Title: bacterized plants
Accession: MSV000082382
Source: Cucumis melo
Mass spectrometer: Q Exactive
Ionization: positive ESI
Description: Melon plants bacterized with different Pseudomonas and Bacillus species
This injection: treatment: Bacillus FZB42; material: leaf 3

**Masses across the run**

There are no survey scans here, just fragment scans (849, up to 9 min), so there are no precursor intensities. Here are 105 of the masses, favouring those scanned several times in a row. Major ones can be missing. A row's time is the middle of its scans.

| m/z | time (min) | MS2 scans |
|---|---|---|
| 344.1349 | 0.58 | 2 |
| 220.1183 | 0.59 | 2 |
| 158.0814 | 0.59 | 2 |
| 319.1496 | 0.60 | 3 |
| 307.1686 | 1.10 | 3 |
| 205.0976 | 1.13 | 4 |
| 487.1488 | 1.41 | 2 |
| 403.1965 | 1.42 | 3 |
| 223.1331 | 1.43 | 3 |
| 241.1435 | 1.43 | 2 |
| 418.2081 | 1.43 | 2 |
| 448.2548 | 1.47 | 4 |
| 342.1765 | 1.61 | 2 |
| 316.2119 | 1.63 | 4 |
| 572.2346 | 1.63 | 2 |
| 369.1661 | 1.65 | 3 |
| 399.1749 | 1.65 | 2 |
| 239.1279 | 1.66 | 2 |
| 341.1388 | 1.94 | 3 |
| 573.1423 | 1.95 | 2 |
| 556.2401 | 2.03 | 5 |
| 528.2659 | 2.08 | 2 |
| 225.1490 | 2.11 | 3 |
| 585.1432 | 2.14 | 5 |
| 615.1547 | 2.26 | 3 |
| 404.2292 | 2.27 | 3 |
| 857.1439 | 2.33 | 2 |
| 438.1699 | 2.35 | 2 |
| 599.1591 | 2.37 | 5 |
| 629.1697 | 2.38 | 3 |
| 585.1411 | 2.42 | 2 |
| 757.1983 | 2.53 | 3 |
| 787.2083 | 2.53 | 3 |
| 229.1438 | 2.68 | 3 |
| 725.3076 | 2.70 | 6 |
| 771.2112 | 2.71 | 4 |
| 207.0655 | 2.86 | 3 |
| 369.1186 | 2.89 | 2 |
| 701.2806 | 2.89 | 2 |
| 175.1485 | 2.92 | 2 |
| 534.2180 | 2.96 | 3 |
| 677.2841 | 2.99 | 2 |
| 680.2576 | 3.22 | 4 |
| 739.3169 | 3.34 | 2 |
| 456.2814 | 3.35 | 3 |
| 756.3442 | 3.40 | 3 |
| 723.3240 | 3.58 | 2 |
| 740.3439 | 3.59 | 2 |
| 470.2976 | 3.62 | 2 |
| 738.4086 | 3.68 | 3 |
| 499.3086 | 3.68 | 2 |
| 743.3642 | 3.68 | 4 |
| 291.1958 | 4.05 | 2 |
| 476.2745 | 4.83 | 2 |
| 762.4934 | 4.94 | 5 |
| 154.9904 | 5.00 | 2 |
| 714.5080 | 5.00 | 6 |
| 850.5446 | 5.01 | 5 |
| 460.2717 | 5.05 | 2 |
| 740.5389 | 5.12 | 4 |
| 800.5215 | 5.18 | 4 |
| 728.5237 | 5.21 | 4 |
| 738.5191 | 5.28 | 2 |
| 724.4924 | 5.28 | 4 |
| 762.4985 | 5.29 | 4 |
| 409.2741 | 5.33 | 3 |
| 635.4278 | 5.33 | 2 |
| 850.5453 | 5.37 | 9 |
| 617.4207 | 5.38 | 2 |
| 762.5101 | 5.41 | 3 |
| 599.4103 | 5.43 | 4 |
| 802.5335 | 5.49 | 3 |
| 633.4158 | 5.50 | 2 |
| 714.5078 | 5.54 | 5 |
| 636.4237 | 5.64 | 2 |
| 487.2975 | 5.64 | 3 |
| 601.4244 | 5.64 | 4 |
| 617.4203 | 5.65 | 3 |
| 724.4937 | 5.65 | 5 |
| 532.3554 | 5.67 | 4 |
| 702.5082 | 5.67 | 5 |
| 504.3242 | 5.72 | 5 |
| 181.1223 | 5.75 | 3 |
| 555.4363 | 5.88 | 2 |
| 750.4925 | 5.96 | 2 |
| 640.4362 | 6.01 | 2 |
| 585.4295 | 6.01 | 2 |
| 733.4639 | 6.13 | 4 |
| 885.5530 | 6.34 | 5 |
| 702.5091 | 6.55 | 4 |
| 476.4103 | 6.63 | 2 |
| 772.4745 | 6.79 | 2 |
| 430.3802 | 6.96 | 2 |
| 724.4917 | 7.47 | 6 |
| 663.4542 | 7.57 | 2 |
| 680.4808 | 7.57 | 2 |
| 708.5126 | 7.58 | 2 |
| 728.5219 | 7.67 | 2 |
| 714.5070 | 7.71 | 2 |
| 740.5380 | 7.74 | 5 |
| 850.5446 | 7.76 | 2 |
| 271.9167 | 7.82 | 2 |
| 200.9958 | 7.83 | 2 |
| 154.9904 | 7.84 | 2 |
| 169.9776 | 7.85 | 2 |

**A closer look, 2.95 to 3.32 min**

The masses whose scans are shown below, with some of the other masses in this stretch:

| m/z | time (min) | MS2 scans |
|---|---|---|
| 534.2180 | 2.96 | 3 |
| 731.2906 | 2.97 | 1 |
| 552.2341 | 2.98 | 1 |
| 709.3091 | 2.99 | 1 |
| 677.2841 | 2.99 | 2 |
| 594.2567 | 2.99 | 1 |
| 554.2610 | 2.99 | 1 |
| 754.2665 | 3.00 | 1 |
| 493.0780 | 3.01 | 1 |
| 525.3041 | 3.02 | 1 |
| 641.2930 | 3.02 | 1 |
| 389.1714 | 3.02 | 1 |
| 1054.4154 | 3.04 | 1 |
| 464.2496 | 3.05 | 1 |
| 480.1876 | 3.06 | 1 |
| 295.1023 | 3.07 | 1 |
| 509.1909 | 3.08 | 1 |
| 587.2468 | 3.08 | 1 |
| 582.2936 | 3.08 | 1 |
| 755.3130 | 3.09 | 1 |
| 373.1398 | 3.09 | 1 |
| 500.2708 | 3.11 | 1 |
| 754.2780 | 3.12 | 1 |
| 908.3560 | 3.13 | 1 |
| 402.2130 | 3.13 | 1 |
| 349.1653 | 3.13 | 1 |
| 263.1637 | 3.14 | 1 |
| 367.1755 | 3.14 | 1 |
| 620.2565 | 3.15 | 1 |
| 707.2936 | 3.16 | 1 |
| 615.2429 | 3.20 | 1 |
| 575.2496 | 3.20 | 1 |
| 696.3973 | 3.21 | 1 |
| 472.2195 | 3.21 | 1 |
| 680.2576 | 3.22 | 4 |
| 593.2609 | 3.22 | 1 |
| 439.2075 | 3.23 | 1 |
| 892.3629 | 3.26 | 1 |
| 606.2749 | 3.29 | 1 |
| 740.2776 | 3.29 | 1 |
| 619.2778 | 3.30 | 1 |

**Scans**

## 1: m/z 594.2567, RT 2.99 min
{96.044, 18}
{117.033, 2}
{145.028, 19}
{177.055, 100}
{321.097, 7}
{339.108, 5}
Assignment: Small ions: 96.044 C5H6NO+. Ranked ion formulas (unconfirmed): C29H40NO12+, score 0.28.

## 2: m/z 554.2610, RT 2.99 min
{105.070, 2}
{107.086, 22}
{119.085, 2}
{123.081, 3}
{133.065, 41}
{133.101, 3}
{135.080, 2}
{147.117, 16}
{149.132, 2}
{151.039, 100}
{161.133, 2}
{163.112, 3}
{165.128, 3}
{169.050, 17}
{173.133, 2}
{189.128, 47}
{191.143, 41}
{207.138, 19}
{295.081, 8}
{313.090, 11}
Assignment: Likely formula C27H36O11 ([M+NH4]+, ion C27H40NO11+). A better scan would help confirm this. Estimated probability 0.81.
Chance of each structure for C27H36O11 [M+NH4]+: 0.10 COc1cc(C(=O)OCC2OC(OC(C)C=CC3(O)C(C)=CC(=O)CC3(C)C)C(O)C(O)C2O)ccc1O (in silico); 0.03 COc1cc(C(=O)OCC2OC(OC(C)C=CC3C4(C)COC3(C)CC(=O)C4)C(O)C(O)C2O)ccc1O (in silico); 0.87 something else
Annotated peaks: m/z 107.086 C8H11+; m/z 133.065 C9H9O+; m/z 147.117 C11H15+; m/z 151.039 C8H7O3+; m/z 169.050 C8H9O4+; m/z 189.128 C13H17O+; m/z 191.143 C13H19O+; m/z 207.138 C13H19O2+; m/z 295.081 C14H15O7+; m/z 313.090 C14H17O8+

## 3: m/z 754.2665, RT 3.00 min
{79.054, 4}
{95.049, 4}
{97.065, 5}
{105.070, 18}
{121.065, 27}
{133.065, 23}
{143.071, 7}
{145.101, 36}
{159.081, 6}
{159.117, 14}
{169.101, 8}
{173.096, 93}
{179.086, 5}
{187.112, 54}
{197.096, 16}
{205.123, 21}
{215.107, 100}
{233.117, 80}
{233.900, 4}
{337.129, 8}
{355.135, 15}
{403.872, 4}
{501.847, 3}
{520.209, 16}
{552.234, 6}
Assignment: Tentative composition C36H45NNaO15+. This ion alone may not settle the call. Estimated probability 0.56.
Annotated peaks: m/z 95.049 C6H7O+; m/z 97.065 C6H9O+; m/z 105.070 C8H9+; m/z 121.065 C8H9O+; m/z 133.065 C9H9O+; m/z 143.071 C7H11O3+; m/z 145.101 C11H13+; m/z 159.081 C11H11O+; m/z 159.117 C12H15+; m/z 169.101 C13H13+; m/z 173.096 C12H13O+; m/z 179.086 C14H11+; m/z 187.112 C13H15O+; m/z 197.096 C14H13O+; m/z 205.123 C13H17O2+; m/z 215.107 C14H15O2+; m/z 233.117 C14H17O3+; m/z 337.129 C17H21O7+; m/z 355.135 C24H19O3+; m/z 552.234 C32H35NNaO6+

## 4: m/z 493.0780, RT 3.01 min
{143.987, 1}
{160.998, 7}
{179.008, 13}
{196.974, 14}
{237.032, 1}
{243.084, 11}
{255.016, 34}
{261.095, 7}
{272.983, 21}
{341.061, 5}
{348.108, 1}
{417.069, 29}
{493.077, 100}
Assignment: Ranked ion formulas (unconfirmed): C23H19ClN2NaO7+, score 0.11.

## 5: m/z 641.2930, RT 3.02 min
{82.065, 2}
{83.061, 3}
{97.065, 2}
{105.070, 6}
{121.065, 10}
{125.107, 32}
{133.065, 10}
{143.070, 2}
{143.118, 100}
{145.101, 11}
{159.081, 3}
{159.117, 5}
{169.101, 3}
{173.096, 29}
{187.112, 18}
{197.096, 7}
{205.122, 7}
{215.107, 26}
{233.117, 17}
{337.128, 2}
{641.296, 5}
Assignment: Small ions: 159.117 C12H15+, 145.101 C11H13+, 143.118 C7H15N2O+, 125.107 C7H13N2+, 121.065 C8H9O+, 105.070 C8H9+. Ranked ion formulas (unconfirmed): C30H45N2O13+, score 0.37.

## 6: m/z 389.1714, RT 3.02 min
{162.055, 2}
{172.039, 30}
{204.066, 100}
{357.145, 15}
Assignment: Likely formula C20H24N2O6 ([M+H]+, ion C20H25N2O6+). Estimated probability 0.74.
Annotated peaks: m/z 172.039 C10H6NO2+; m/z 204.066 C11H10NO3+; m/z 357.145 C19H21N2O5+

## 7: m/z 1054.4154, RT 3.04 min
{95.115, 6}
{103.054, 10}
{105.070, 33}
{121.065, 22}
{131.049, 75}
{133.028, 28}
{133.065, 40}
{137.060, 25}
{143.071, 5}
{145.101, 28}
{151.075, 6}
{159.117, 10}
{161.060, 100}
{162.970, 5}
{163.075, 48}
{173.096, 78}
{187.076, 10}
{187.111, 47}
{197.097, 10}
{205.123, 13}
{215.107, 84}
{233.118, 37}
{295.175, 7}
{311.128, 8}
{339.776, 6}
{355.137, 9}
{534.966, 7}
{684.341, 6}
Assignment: Small ions: 159.117 C12H15+, 145.101 C11H13+, 143.071 C7H11O3+, 121.065 C8H9O+, 105.070 C8H9+, 103.054 C8H7+.

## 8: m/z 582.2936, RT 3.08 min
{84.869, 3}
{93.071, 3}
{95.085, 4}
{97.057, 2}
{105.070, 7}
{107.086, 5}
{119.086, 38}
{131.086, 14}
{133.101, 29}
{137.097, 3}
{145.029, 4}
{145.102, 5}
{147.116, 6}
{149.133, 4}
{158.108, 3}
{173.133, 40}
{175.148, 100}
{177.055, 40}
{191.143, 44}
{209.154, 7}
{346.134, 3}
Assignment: Tentative composition C29H44NO11+. Estimated probability 0.58.
Annotated peaks: m/z 95.085 C7H11+; m/z 105.070 C8H9+; m/z 107.086 C8H11+; m/z 119.086 C9H11+; m/z 131.086 C10H11+; m/z 133.101 C10H13+; m/z 145.102 C11H13+; m/z 147.116 C11H15+; m/z 173.133 C13H17+; m/z 175.148 C13H19+; m/z 177.055 C10H9O3+; m/z 191.143 C13H19O+; m/z 209.154 C13H21O2+

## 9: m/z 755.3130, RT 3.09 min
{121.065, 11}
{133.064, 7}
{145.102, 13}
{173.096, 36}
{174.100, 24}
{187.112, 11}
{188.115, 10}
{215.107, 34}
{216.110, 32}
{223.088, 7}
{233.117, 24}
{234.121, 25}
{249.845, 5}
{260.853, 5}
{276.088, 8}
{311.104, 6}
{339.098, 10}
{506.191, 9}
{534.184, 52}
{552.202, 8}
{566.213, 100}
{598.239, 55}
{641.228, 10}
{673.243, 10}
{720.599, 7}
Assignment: Small ions: 145.102 C11H13+, 121.065 C8H9O+.

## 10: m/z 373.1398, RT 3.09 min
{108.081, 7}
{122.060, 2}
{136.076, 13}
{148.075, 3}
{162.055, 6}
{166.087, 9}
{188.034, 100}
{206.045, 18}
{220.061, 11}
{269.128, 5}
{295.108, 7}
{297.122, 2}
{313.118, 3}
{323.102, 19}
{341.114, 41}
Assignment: Likely formula C19H20N2O6 ([M+H]+, ion C19H21N2O6+). Estimated probability 0.75.
Annotated peaks: m/z 108.081 C7H10N+; m/z 136.076 C8H10NO+; m/z 162.055 C9H8NO2+; m/z 166.087 C9H12NO2+; m/z 188.034 C10H6NO3+; m/z 206.045 C10H8NO4+; m/z 220.061 C11H10NO4+; m/z 269.128 C16H17N2O2+; m/z 295.108 C17H15N2O3+; m/z 323.102 C18H15N2O4+; m/z 341.114 C18H17N2O5+

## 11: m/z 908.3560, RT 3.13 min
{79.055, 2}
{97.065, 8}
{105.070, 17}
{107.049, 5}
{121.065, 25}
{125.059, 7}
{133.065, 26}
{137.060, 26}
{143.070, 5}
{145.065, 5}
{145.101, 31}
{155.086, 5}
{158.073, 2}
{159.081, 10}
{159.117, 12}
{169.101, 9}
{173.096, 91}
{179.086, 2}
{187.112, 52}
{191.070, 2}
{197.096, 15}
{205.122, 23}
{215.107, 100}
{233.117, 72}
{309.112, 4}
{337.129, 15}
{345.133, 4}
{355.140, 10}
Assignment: Small ions: 169.101 C13H13+, 159.117 C12H15+, 145.101 C11H13+, 121.065 C8H9O+, 105.070 C8H9+, 97.065 C6H9O+.

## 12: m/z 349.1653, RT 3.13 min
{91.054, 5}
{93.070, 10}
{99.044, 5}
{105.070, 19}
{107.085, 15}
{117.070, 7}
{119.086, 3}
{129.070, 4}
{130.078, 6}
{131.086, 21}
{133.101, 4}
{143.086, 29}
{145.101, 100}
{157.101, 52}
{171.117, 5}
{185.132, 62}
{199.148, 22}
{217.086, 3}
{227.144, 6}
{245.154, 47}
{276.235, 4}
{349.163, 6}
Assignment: Tentative composition C19H25O6+. Estimated probability 0.51.
Annotated peaks: m/z 91.054 C7H7+; m/z 93.070 C7H9+; m/z 99.044 C5H7O2+; m/z 105.070 C8H9+; m/z 107.085 C8H11+; m/z 117.070 C9H9+; m/z 129.070 C10H9+; m/z 131.086 C10H11+; m/z 143.086 C11H11+; m/z 145.101 C11H13+; m/z 157.101 C12H13+; m/z 171.117 C13H15+; m/z 185.132 C14H17+; m/z 199.148 C15H19+; m/z 227.144 C16H19O+; m/z 245.154 C16H21O2+; m/z 349.163 precursor

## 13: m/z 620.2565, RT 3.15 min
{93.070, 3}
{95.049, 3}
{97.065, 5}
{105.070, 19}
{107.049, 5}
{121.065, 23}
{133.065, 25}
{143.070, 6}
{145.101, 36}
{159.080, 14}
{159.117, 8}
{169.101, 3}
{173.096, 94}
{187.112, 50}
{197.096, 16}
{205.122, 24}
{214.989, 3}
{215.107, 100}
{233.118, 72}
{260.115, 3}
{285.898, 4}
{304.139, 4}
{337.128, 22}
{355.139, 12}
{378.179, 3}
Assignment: Likely formula C27H38O15 ([M+NH4]+, ion C27H42NO15+). Estimated probability 0.73.
Annotated peaks: m/z 97.065 C6H9O+; m/z 105.070 C8H9+; m/z 107.049 C7H7O+; m/z 121.065 C8H9O+; m/z 133.065 C9H9O+; m/z 143.070 C7H11O3+; m/z 145.101 C11H13+; m/z 159.080 C11H11O+; m/z 159.117 C12H15+; m/z 173.096 C12H13O+; m/z 187.112 C13H15O+; m/z 197.096 C14H13O+; m/z 205.122 C13H17O2+; m/z 215.107 C14H15O2+; m/z 233.118 C14H17O3+; m/z 304.139 C13H22NO7+; m/z 337.128 C17H21O7+; m/z 355.139 C17H23O8+

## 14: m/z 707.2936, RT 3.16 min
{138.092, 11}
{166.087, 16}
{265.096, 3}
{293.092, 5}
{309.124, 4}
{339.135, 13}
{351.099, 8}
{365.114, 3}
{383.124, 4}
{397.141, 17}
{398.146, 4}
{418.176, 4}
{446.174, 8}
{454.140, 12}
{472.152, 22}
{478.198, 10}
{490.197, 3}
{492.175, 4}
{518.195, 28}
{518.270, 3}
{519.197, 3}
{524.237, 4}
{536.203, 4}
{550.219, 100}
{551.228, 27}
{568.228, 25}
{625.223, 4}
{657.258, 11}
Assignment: Likely formula C36H42N4O11 ([M+H]+, ion C36H43N4O11+). Estimated probability 0.76.
Annotated peaks: m/z 138.092 C8H12NO+; m/z 166.087 C9H12NO2+; m/z 293.092 C17H13N2O3+; m/z 339.135 C19H19N2O4+; m/z 351.099 C19H15N2O5+; m/z 383.124 C20H19N2O6+; m/z 397.141 C21H21N2O6+; m/z 418.176 C24H24N3O4+; m/z 454.140 C26H20N3O5+; m/z 478.198 C26H28N3O6+; m/z 536.203 C28H30N3O8+; m/z 550.219 C29H32N3O8+; m/z 551.228 C31H35O9+; m/z 568.228 C29H34N3O9+; m/z 657.258 C35H37N4O9+

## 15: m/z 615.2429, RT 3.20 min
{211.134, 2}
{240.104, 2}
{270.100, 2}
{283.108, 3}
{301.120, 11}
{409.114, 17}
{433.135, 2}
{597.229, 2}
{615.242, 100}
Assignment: Tentative composition C30H40NaO12+. This ion alone may not settle the call. Estimated probability 0.82.
Annotated peaks: m/z 211.134 C12H19O3+; m/z 283.108 C19H16NaO+; m/z 301.120 C19H18NaO2+; m/z 409.114 C19H21O10+; m/z 433.135 C18H25O12+; m/z 597.229 C30H38NaO11+; m/z 615.242 precursor

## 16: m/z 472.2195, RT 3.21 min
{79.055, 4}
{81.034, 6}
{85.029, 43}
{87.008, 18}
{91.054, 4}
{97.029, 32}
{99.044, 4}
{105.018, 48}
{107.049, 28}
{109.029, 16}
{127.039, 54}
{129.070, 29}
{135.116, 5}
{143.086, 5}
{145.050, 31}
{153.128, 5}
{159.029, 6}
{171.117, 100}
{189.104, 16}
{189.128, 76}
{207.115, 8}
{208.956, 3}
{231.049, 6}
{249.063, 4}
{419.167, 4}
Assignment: Tentative composition C22H34NO10+. Estimated probability 0.68.
Annotated peaks: m/z 79.055 C6H7+; m/z 81.034 C5H5O+; m/z 85.029 C4H5O2+; m/z 87.008 C3H3O3+; m/z 97.029 C5H5O2+; m/z 105.018 C3H5O4+; m/z 107.049 C7H7O+; m/z 109.029 C6H5O2+; m/z 127.039 C6H7O3+; m/z 129.070 C10H9+; m/z 135.116 C10H15+; m/z 143.086 C11H11+; m/z 145.050 C6H9O4+; m/z 153.128 C10H17O+; m/z 159.029 C6H7O5+; m/z 171.117 C13H15+; m/z 189.128 C13H17O+; m/z 231.049 C9H11O7+

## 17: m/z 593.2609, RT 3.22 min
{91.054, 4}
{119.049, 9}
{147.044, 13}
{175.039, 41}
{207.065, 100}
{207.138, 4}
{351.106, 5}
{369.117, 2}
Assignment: Tentative composition C30H41O12+. Estimated probability 0.84.
Annotated peaks: m/z 119.049 C8H7O+; m/z 147.044 C9H7O2+; m/z 175.039 C10H7O3+; m/z 207.065 C11H11O4+; m/z 207.138 C13H19O2+; m/z 351.106 C17H19O8+

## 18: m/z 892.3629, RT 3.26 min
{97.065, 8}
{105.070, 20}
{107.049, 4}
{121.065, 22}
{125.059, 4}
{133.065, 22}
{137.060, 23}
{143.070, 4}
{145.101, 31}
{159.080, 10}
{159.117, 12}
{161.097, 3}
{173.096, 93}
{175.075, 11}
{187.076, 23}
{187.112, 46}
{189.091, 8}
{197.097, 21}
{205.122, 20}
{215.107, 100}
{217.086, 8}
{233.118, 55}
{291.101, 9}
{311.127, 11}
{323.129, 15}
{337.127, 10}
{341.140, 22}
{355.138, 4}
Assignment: Tentative composition C43H58NO19+. A better scan would help confirm this. Estimated probability 0.71.
Annotated peaks: m/z 97.065 C6H9O+; m/z 105.070 C8H9+; m/z 121.065 C8H9O+; m/z 125.059 C7H9O2+; m/z 133.065 C9H9O+; m/z 137.060 C8H9O2+; m/z 143.070 C7H11O3+; m/z 145.101 C11H13+; m/z 159.080 C11H11O+; m/z 159.117 C12H15+; m/z 173.096 C12H13O+; m/z 175.075 C11H11O2+; m/z 187.076 C12H11O2+; m/z 187.112 C13H15O+; m/z 189.091 C12H13O2+; m/z 197.097 C14H13O+; m/z 205.122 C13H17O2+; m/z 215.107 C14H15O2+; m/z 217.086 C13H13O3+; m/z 233.118 C14H17O3+; m/z 291.101 C19H15O3+; m/z 311.127 C19H19O4+; m/z 323.129 C20H19O4+; m/z 337.127 C17H21O7+; m/z 341.140 C23H19NO2+•

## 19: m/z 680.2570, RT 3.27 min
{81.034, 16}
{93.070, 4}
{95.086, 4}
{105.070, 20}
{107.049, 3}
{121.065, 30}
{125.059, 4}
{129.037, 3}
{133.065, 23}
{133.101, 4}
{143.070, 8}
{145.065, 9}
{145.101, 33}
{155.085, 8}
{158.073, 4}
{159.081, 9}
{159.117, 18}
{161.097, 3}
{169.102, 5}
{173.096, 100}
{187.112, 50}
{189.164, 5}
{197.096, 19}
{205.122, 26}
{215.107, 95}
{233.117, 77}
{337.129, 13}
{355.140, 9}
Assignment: Small ions: 159.117 C12H15+, 155.085 C12H11+, 145.101 C11H13+, 143.070 C7H11O3+, 121.065 C8H9O+, 105.070 C8H9+, 81.034 C5H5O+. Ranked ion formulas (unconfirmed): C32H42NO15+, score 0.47.

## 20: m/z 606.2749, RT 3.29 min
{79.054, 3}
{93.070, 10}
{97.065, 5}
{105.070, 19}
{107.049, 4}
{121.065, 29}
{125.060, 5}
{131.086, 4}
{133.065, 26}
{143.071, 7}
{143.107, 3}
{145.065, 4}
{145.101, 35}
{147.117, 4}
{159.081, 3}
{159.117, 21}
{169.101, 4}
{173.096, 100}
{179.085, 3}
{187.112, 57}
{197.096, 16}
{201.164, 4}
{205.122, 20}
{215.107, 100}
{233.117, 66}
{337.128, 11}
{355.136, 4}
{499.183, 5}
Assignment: Ranked ion formulas (unconfirmed): C27H44NO14+, score 0.56. Top candidate: [M+NH4]+ of C27H40O14. If C27H44NO14+: fragments: 337.128 C17H21O7+, 233.117 C14H17O3+, 215.107 C14H15O2+, 205.122 C13H17O2+, 197.096 C14H13O+, 187.112 C13H15O+, 173.096 C12H13O+, 169.101 C13H13+, 159.117 C12H15+, 147.117 C11H15+, 145.101 C11H13+, 145.065 C10H9O+, 143.071 C7H11O3+, 133.065 C9H9O+, 125.060 C7H9O2+, 121.065 C8H9O+, 107.049 C7H7O+, 105.070 C8H9+, 97.065 C6H9O+, 93.070 C7H9+.

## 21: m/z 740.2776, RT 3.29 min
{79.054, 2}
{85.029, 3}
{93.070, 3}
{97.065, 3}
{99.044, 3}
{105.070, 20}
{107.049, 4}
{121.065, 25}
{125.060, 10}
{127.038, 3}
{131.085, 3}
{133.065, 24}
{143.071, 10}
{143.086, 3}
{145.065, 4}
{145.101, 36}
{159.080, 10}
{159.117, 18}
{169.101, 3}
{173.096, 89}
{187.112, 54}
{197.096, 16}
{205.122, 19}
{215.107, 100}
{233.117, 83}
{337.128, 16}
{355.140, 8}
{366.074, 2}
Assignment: Ranked ion formulas (unconfirmed): C34H46NO17+, score 0.79. Top candidate: [M+NH4]+ of C34H42O17. If C34H46NO17+: fragments: 355.140 C17H23O8+, 337.128 C17H21O7+, 233.117 C14H17O3+, 215.107 C14H15O2+, 205.122 C13H17O2+, 197.096 C14H13O+, 187.112 C13H15O+, 173.096 C12H13O+, 159.117 C12H15+, 159.080 C11H11O+, 145.101 C11H13+, 145.065 C10H9O+, 143.071 C7H11O3+, 133.065 C9H9O+, 125.060 C7H9O2+, 121.065 C8H9O+, 105.070 C8H9+.

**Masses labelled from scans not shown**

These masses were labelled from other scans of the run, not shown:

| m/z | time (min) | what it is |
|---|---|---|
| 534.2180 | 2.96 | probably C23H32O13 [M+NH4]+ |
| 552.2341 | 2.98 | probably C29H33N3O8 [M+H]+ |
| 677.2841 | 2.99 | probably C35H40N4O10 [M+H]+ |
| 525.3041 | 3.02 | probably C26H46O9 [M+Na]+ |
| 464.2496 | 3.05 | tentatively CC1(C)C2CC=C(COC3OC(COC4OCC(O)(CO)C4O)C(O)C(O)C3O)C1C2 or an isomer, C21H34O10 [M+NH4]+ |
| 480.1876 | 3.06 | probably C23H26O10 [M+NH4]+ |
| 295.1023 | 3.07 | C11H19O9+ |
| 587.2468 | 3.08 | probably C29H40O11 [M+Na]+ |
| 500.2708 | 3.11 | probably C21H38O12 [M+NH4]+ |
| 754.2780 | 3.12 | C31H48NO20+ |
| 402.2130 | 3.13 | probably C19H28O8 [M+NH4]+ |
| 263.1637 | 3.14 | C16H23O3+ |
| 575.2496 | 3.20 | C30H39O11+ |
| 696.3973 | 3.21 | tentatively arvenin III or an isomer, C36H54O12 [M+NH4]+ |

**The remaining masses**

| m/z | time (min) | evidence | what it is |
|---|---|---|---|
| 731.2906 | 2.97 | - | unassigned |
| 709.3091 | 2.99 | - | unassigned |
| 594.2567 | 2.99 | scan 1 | unassigned |
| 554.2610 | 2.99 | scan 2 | probably C27H36O11 [M+NH4]+ |
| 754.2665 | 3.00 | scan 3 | tentatively C36H45NNaO15+ |
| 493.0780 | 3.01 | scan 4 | unassigned |
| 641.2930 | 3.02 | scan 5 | unassigned |
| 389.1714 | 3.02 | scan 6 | probably C20H24N2O6 [M+H]+ |
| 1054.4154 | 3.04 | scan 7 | unassigned |
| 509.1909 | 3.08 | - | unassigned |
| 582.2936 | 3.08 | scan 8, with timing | probably [M+NH4]+ of the molecule that gives 587.2468 (C29H40O11) |
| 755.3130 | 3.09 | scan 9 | unassigned |
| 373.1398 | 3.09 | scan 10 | probably C19H20N2O6 [M+H]+ |
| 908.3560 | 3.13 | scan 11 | unassigned |
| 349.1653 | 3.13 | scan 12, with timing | probably [M+H-2H2O]+ of the molecule that gives 402.2130 (C19H28O8) |
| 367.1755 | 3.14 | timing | probably [M+H-H2O]+ of the molecule that gives 402.2130 (C19H28O8) |
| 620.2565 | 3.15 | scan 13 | probably C27H38O15 [M+NH4]+ |
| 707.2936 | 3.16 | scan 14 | probably C36H42N4O11 [M+H]+ |
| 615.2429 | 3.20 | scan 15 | tentatively C30H40NaO12+ |
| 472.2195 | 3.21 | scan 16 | tentatively C22H34NO10+ |
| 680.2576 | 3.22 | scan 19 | unassigned |
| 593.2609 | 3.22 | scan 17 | tentatively C30H41O12+ |
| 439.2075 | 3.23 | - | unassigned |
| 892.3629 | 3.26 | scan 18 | tentatively C43H58NO19+ |
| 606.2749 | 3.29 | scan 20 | unassigned |
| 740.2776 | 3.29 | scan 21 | unassigned |
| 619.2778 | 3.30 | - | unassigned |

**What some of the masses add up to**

- At 3.08 min, 2 masses probably come from one molecule, C29H40O11: 587.2468 [M+Na]+ and 582.2936 [M+NH4]+.
- At 3.13 min, 3 masses probably come from one molecule, C19H28O8: 402.2130 [M+NH4]+, 367.1755 [M+H-H2O]+ and 349.1653 [M+H-2H2O]+.